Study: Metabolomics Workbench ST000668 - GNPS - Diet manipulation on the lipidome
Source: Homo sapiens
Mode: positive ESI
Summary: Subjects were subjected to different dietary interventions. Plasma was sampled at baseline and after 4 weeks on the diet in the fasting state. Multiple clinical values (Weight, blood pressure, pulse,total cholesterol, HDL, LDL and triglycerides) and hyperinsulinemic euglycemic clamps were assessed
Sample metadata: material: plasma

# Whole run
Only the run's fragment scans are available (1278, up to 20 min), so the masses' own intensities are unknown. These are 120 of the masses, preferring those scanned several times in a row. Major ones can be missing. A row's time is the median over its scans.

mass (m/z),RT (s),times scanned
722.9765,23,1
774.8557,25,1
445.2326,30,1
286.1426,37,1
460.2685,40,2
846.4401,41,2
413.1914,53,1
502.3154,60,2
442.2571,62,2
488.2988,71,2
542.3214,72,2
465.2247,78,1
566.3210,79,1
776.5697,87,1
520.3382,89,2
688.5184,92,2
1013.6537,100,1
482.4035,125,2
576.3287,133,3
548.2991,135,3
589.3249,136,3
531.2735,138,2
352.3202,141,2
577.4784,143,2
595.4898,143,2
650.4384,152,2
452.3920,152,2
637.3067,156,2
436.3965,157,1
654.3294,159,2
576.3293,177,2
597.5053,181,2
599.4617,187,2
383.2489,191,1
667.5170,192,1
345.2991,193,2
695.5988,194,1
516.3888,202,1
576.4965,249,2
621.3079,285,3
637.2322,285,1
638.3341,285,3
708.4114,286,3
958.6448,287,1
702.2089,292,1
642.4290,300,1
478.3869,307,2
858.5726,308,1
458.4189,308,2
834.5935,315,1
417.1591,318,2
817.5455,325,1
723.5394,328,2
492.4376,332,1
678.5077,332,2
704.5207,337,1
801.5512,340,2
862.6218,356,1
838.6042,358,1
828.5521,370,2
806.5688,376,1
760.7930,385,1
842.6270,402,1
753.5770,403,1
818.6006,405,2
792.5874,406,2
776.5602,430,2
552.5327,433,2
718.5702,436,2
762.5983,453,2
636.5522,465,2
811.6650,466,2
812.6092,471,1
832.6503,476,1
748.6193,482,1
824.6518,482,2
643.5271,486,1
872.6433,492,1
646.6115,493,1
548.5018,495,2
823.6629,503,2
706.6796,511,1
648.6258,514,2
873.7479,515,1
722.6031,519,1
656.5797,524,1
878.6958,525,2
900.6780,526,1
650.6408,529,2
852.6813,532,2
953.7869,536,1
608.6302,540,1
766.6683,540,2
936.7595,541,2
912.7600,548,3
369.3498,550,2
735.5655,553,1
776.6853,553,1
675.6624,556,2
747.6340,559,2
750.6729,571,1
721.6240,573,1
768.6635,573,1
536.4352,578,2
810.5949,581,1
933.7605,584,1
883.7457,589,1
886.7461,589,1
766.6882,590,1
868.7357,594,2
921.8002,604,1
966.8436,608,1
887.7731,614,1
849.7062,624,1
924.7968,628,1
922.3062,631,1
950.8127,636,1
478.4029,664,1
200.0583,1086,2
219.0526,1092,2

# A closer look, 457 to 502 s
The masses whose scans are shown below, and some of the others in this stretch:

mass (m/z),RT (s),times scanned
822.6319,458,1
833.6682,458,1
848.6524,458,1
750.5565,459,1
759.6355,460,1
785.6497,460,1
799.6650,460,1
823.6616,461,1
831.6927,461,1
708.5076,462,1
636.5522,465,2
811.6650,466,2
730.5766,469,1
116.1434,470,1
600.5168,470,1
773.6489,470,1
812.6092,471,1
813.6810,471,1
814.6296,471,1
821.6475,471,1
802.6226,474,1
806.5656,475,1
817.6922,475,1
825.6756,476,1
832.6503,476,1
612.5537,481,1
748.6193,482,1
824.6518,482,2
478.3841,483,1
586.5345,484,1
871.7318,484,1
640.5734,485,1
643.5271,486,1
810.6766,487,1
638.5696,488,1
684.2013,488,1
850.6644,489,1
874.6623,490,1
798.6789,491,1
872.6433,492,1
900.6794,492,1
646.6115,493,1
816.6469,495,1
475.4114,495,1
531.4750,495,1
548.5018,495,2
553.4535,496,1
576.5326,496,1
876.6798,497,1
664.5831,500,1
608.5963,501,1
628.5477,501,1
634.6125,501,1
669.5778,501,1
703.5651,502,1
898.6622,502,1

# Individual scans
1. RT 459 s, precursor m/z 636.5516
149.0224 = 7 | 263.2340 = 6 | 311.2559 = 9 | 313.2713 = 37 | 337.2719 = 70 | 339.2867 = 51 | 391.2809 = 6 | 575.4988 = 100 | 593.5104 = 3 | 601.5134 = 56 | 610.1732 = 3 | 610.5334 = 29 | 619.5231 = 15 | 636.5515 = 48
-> Level 3: DG 36:3 | C39H70O5 | [M+NH4]+.
Annotated peaks: 149.0224 = C8H5O3+ | 311.2559 = C19H35O3+ | 313.2713 = C19H37O3+ | 337.2719 = C21H37O3+ | 339.2867 = C21H39O3+ | 575.4988 = C37H67O4+ loss of C2H7NO | 601.5134 = C39H69O4+ loss of H2O + NH3 | 636.5515 = C39H74NO5+ (precursor)

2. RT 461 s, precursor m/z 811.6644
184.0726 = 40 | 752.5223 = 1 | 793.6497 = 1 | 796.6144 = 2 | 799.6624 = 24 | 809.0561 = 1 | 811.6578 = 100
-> Fragments are those of a sphingomyelin. Mass fits SM 42:3;O2, C47H91N2O6P, as [M+H]+.
Annotated peaks: 184.0726 = C5H15NO4P+ | 811.6578 = C47H92N2O6P+ (precursor)

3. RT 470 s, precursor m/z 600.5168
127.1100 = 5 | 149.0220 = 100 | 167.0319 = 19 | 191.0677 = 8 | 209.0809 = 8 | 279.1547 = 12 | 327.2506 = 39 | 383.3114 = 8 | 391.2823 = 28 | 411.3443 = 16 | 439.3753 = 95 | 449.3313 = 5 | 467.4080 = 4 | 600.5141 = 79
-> Lipid: TG 32:0 (C35H66O6, [M+NH4]+). Only the total of carbons and double bonds is known.
Annotated peaks: 149.0220 = C8H5O3+ | 209.0809 = C11H13O4+ | 327.2506 = C19H35O4+ | 411.3443 = C25H47O4+ | 439.3753 = C27H51O4+ | 467.4080 = C29H55O4+ | 600.5141 = C35H70NO6+ (precursor)

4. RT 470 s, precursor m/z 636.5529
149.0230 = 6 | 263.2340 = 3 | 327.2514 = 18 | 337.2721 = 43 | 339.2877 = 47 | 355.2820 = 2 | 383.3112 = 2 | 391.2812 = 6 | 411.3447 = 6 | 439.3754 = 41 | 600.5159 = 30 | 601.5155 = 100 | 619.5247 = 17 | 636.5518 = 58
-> Level 3: DG 18:1_18:2 | C39H70O5 | [M+NH4]+.
Annotated peaks: 149.0230 = C8H5O3+ | 327.2514 = C19H35O4+ | 337.2721 = C21H37O3+ | 339.2877 = C21H39O3+ | 411.3447 = C25H47O4+ | 439.3754 = C27H51O4+ | 601.5155 = C39H69O4+ loss of H2O + NH3 | 619.5247 = C39H71O5+ loss of NH3 | 636.5518 = C39H74NO5+ (precursor)

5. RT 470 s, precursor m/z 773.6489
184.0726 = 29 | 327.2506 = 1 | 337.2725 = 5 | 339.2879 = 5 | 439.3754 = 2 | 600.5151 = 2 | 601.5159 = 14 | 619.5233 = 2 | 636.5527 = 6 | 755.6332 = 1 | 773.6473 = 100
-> Level 3: SM 39:1;O2 | C44H89N2O6P | [M+H]+. Only the total of carbons and double bonds is known.
Annotated peaks: 184.0726 = C5H15NO4P+ | 337.2725 = C21H37O3+ | 339.2879 = C21H39O3+ | 773.6473 = C44H90N2O6P+ (precursor)

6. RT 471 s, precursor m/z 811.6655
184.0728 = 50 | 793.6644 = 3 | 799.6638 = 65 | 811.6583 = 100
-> [M+H]+ of SM 42:3;O2, C47H91N2O6P (rule-based lipid annotation).
Annotated peaks: 184.0728 = C5H15NO4P+ | 811.6583 = C47H92N2O6P+ (precursor)

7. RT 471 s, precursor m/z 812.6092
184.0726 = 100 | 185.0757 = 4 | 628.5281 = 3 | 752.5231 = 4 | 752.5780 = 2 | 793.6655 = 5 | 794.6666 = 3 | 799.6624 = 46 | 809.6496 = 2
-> PC 38:3, C46H86NO8P, [M+H]+; phosphatidylcholine by its class-specific fragments. Sum composition; the individual chains are not resolved.
Annotated peaks: 184.0726 = C5H15NO4P+

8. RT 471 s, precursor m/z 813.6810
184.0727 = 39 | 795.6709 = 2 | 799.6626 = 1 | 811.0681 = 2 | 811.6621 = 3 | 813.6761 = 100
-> Lipid: SM 42:2;O2 (C47H93N2O6P, [M+H]+).
Annotated peaks: 184.0727 = C5H15NO4P+ | 795.6709 = C47H92N2O5P+ loss of H2O | 813.6761 = C47H94N2O6P+ (precursor)

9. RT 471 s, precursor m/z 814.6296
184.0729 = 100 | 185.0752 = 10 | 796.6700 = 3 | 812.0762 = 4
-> Level 3: PC 38:2 | C46H88NO8P | [M+H]+. Sum composition; the individual chains are not resolved.
Annotated peaks: 184.0729 = C5H15NO4P+

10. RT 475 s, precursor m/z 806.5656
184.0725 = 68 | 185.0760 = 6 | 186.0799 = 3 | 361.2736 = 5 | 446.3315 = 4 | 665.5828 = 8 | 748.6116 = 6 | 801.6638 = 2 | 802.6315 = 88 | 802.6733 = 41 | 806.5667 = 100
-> Fragments are those of a phosphatidylcholine. Mass fits PC 38:6, C46H80NO8P, as [M+H]+.
Annotated peaks: 184.0725 = C5H15NO4P+ | 361.2736 = C23H37O3+ | 665.5828 = C45H77O3+ | 806.5667 = C46H81NO8P+ (precursor)

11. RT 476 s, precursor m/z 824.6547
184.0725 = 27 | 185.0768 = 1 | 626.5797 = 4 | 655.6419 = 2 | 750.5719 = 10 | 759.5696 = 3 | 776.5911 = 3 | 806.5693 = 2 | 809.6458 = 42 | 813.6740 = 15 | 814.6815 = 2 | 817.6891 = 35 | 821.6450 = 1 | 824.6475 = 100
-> Tentative composition C48H91NO7P+. A better scan would help confirm this.

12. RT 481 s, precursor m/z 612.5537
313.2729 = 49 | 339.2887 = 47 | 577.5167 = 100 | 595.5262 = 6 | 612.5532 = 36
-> Fragments are those of a diacylglycerol. Mass fits DG 16:0_18:1, C37H70O5, as [M+NH4]+.
Annotated peaks: 313.2729 = C19H37O3+ | 339.2887 = C21H39O3+ | 577.5167 = C37H69O4+ loss of H2O + NH3 | 595.5262 = C37H71O5+ loss of NH3 | 612.5532 = C37H74NO5+ (precursor)

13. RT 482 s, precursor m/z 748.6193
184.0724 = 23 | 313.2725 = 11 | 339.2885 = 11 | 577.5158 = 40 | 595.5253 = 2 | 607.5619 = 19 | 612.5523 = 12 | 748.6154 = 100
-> [M+H]+ of PC O-34:0, C42H86NO7P (rule-based lipid annotation). Sum composition; the individual chains are not resolved.
Annotated peaks: 184.0724 = C5H15NO4P+ | 313.2725 = C19H37O3+ | 339.2885 = C21H39O3+ | 607.5619 = C39H75O4+ | 748.6154 = C42H87NO7P+ (precursor)

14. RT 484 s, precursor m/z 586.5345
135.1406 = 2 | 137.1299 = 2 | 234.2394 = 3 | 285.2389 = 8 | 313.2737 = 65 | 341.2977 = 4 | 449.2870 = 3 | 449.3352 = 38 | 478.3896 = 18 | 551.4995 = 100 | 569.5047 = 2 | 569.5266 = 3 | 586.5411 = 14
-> Tentative composition C35H72NO5+.
Annotated peaks: 313.2737 = C19H37O3+ | 551.4995 = C35H67O4+ loss of H2O + NH3 | 586.5411 = C35H72NO5+ (precursor)

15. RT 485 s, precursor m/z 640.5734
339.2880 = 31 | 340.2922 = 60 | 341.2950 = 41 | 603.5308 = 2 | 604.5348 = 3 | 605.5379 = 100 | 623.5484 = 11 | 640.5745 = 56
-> Tentative composition C39H76NO5+. (p = 0.86) Likely class: Glycerolipids. What was isolated is the M+2 isotope of that ion.

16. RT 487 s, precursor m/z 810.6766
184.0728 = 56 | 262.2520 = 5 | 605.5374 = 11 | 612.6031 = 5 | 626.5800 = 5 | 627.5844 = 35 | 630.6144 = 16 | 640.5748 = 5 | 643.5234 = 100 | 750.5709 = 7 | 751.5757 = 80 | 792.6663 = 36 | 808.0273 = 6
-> Mass differences fit H2O to 792.6663, C6H12O6 to 630.6144.

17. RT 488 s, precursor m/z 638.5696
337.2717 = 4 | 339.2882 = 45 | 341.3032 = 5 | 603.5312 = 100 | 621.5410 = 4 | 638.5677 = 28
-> Lipid: DG 18:1_18:1 (C39H72O5, [M+NH4]+). Chain lengths come from the fragments; sn-positions and double-bond positions are open.
Annotated peaks: 339.2882 = C21H39O3+ | 341.3032 = C21H41O3+ | 603.5312 = C39H71O4+ loss of H2O + NH3 | 621.5410 = C39H73O5+ loss of NH3 | 638.5677 = C39H76NO5+ (precursor)

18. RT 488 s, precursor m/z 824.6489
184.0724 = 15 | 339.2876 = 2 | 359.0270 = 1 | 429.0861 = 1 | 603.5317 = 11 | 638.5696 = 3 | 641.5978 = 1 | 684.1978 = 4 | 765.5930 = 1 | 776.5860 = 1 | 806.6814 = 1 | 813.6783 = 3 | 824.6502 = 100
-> Level 3: PC O-40:4 | C48H90NO7P | [M+H]+.
Annotated peaks: 184.0724 = C5H15NO4P+ | 339.2876 = C21H39O3+ | 603.5317 = C39H71O4+ | 824.6502 = C48H91NO7P+ (precursor)

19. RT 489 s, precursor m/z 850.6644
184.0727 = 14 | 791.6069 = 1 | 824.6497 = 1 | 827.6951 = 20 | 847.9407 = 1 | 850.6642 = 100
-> Lipid: PC O-42:5 (C50H92NO7P, [M+H]+). Only the total of carbons and double bonds is known.
Annotated peaks: 184.0727 = C5H15NO4P+ | 824.6497 = C48H91NO7P+ loss of C2H2 | 850.6642 = C50H93NO7P+ (precursor)

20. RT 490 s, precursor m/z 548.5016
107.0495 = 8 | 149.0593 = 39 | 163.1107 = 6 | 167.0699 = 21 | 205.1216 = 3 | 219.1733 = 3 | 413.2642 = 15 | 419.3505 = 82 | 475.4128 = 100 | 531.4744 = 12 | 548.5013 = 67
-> The ion is C35H66NO3+. (p = 1.00). Likely class: Fatty Acyls.
Annotated peaks: 107.0495 = C7H7O+ | 149.0593 = C9H9O2+ | 163.1107 = C11H15O+ | 167.0699 = C9H11O3+ | 419.3505 = C27H47O3+ | 475.4128 = C31H55O3+ loss of C4H11N | 531.4744 = C35H63O3+ loss of NH3 | 548.5013 = C35H66NO3+ (precursor)

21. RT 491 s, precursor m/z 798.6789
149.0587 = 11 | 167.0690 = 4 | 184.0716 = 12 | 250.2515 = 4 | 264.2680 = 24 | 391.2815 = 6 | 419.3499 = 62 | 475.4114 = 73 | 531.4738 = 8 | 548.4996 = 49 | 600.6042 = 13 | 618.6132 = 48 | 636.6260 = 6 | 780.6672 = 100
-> Ion C47H92NO8+, likely [M+H]+ of C47H91NO8; structure open. (p = 0.99). Likely class: Sphingolipids.
Annotated peaks: 149.0587 = C9H9O2+ | 167.0690 = C9H11O3+ | 250.2515 = C17H32N+ | 264.2680 = C18H34N+ | 391.2815 = C24H39O4+ | 419.3499 = C27H47O3+ | 548.4996 = C35H66NO3+ | 600.6042 = C41H78NO+ | 618.6132 = C41H80NO2+ | 636.6260 = C41H82NO3+ | 780.6672 = C47H90NO7+ loss of H2O

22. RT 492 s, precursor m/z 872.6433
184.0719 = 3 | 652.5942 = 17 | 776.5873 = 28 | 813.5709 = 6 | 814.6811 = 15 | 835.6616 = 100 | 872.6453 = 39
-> Comes out with scan 19, and the two masses fit one molecule, C50H92NO7P, as [M+H]+ there and [M+Na]+ here. The ion is then C50H92NNaO7P+.

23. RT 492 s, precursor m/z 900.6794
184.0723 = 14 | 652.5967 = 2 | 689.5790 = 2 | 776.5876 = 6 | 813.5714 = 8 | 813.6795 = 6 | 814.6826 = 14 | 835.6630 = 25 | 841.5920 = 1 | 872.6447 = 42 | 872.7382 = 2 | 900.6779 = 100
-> Mass differences fit C2H4 to 872.6447, C3H2O3 to 814.6826.

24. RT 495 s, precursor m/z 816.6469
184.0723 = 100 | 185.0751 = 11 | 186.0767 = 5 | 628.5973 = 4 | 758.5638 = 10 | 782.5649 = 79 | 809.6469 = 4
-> Lipid: PC 38:1 (C46H90NO8P, [M+H]+).
Annotated peaks: 184.0723 = C5H15NO4P+ | 758.5638 = C42H81NO8P+ loss of C4H10

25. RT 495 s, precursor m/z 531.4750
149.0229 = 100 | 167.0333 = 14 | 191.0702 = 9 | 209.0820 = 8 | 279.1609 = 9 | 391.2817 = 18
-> Tentative composition C35H63O3+. A better scan would help confirm this.

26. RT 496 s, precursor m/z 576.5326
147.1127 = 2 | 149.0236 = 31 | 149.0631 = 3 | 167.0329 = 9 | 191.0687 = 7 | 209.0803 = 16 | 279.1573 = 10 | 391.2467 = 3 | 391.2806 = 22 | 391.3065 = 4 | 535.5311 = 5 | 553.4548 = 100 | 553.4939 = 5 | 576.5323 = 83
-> Tentative composition C37H70NO3+. A better scan would help confirm this. Some main peaks are unassigned, so the spectrum may be mixed.

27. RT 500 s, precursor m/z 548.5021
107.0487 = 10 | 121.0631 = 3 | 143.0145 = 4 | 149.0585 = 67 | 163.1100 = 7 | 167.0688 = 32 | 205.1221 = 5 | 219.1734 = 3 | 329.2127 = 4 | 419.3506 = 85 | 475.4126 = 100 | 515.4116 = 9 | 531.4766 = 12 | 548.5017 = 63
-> Likely Irganox 1076, CCCCCCCCCCCCCCCCCCOC(=O)CCc1cc(C(C)(C)C)c(O)c(C(C)(C)C)c1 or a close isomer (C35H62O3, [M+NH4]+). (p = 0.77).
Annotated peaks: 107.0487 = C7H7O+ | 149.0585 = C9H9O2+ | 167.0688 = C9H11O3+ | 205.1221 = C13H17O2+ | 419.3506 = C27H47O3+ | 475.4126 = C31H55O3+ loss of C4H11N | 531.4766 = C35H63O3+ loss of NH3 | 548.5017 = C35H66NO3+ (precursor)

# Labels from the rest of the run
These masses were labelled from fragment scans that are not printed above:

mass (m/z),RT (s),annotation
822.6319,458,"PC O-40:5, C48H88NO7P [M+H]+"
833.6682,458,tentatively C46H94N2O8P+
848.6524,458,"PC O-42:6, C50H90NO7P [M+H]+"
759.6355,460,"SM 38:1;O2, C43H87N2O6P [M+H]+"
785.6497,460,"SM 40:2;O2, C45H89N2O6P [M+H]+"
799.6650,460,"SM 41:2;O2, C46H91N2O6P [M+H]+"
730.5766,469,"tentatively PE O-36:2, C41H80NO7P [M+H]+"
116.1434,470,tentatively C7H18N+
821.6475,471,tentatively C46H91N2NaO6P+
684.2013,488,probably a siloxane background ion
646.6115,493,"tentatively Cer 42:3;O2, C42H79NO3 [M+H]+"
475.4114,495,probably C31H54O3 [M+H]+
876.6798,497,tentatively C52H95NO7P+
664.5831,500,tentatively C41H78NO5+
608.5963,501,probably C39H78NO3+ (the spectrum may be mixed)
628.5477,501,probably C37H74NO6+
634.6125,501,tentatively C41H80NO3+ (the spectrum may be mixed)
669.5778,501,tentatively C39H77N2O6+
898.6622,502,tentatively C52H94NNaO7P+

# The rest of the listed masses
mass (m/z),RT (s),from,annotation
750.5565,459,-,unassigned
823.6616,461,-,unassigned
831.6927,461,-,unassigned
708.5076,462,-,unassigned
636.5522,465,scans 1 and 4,"DG 36:3, C39H70O5 [M+NH4]+"
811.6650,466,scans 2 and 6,"SM 42:3;O2, C47H91N2O6P [M+H]+"
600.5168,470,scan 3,"TG 32:0, C35H66O6 [M+NH4]+"
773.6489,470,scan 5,"SM 39:1;O2, C44H89N2O6P [M+H]+"
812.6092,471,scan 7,"PC 38:3, C46H86NO8P [M+H]+"
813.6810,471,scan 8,"SM 42:2;O2, C47H93N2O6P [M+H]+"
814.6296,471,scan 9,"PC 38:2, C46H88NO8P [M+H]+"
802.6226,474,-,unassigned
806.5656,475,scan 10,"PC 38:6, C46H80NO8P [M+H]+"
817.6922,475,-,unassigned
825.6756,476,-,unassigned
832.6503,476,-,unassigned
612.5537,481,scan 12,"DG 16:0_18:1, C37H70O5 [M+NH4]+"
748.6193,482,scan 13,"PC O-34:0, C42H86NO7P [M+H]+"
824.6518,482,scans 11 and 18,"PC O-40:4, C48H90NO7P [M+H]+"
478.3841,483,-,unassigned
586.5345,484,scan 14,tentatively C35H72NO5+
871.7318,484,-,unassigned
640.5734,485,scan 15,perhaps an isotope peak of C39H76NO5+
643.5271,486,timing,probably [M+Na]+ of the molecule that gives 638.5696 (DG 18:1_18:1)
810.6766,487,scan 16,unassigned
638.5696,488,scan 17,"DG 18:1_18:1, C39H72O5 [M+NH4]+"
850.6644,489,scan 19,"PC O-42:5, C50H92NO7P [M+H]+"
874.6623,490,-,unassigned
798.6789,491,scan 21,probably C47H91NO8 [M+H]+
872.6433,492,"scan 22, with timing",probably [M+Na]+ of the molecule that gives 850.6644 (PC O-42:5)
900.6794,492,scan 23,unassigned
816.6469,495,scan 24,"PC 38:1, C46H90NO8P [M+H]+"
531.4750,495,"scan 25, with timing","probably [M+H]+ of the molecule that gives 548.5018 (likely Irganox 1076 or an isomer), usually a lab contaminant"
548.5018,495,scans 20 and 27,"likely Irganox 1076 or an isomer, C35H62O3 [M+NH4]+, usually a lab contaminant"
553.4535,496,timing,"probably [M+Na]+ of the molecule that gives 548.5018 (likely Irganox 1076 or an isomer), usually a lab contaminant"
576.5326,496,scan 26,tentatively C37H70NO3+ (the spectrum may be mixed)
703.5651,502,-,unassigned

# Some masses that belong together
- At 488 s, 2 masses probably come from one molecule, DG 18:1_18:1 (C39H72O5): 638.5696 [M+NH4]+ and 643.5271 [M+Na]+.
- At 489 s, 2 masses probably come from one molecule, PC O-42:5 (C50H92NO7P): 850.6644 [M+H]+ and 872.6433 [M+Na]+.
- At 495 s, 3 masses probably come from one molecule, likely Irganox 1076 or an isomer (C35H62O3), usually a lab contaminant: 548.5018 [M+NH4]+, 531.4750 [M+H]+ and 553.4535 [M+Na]+.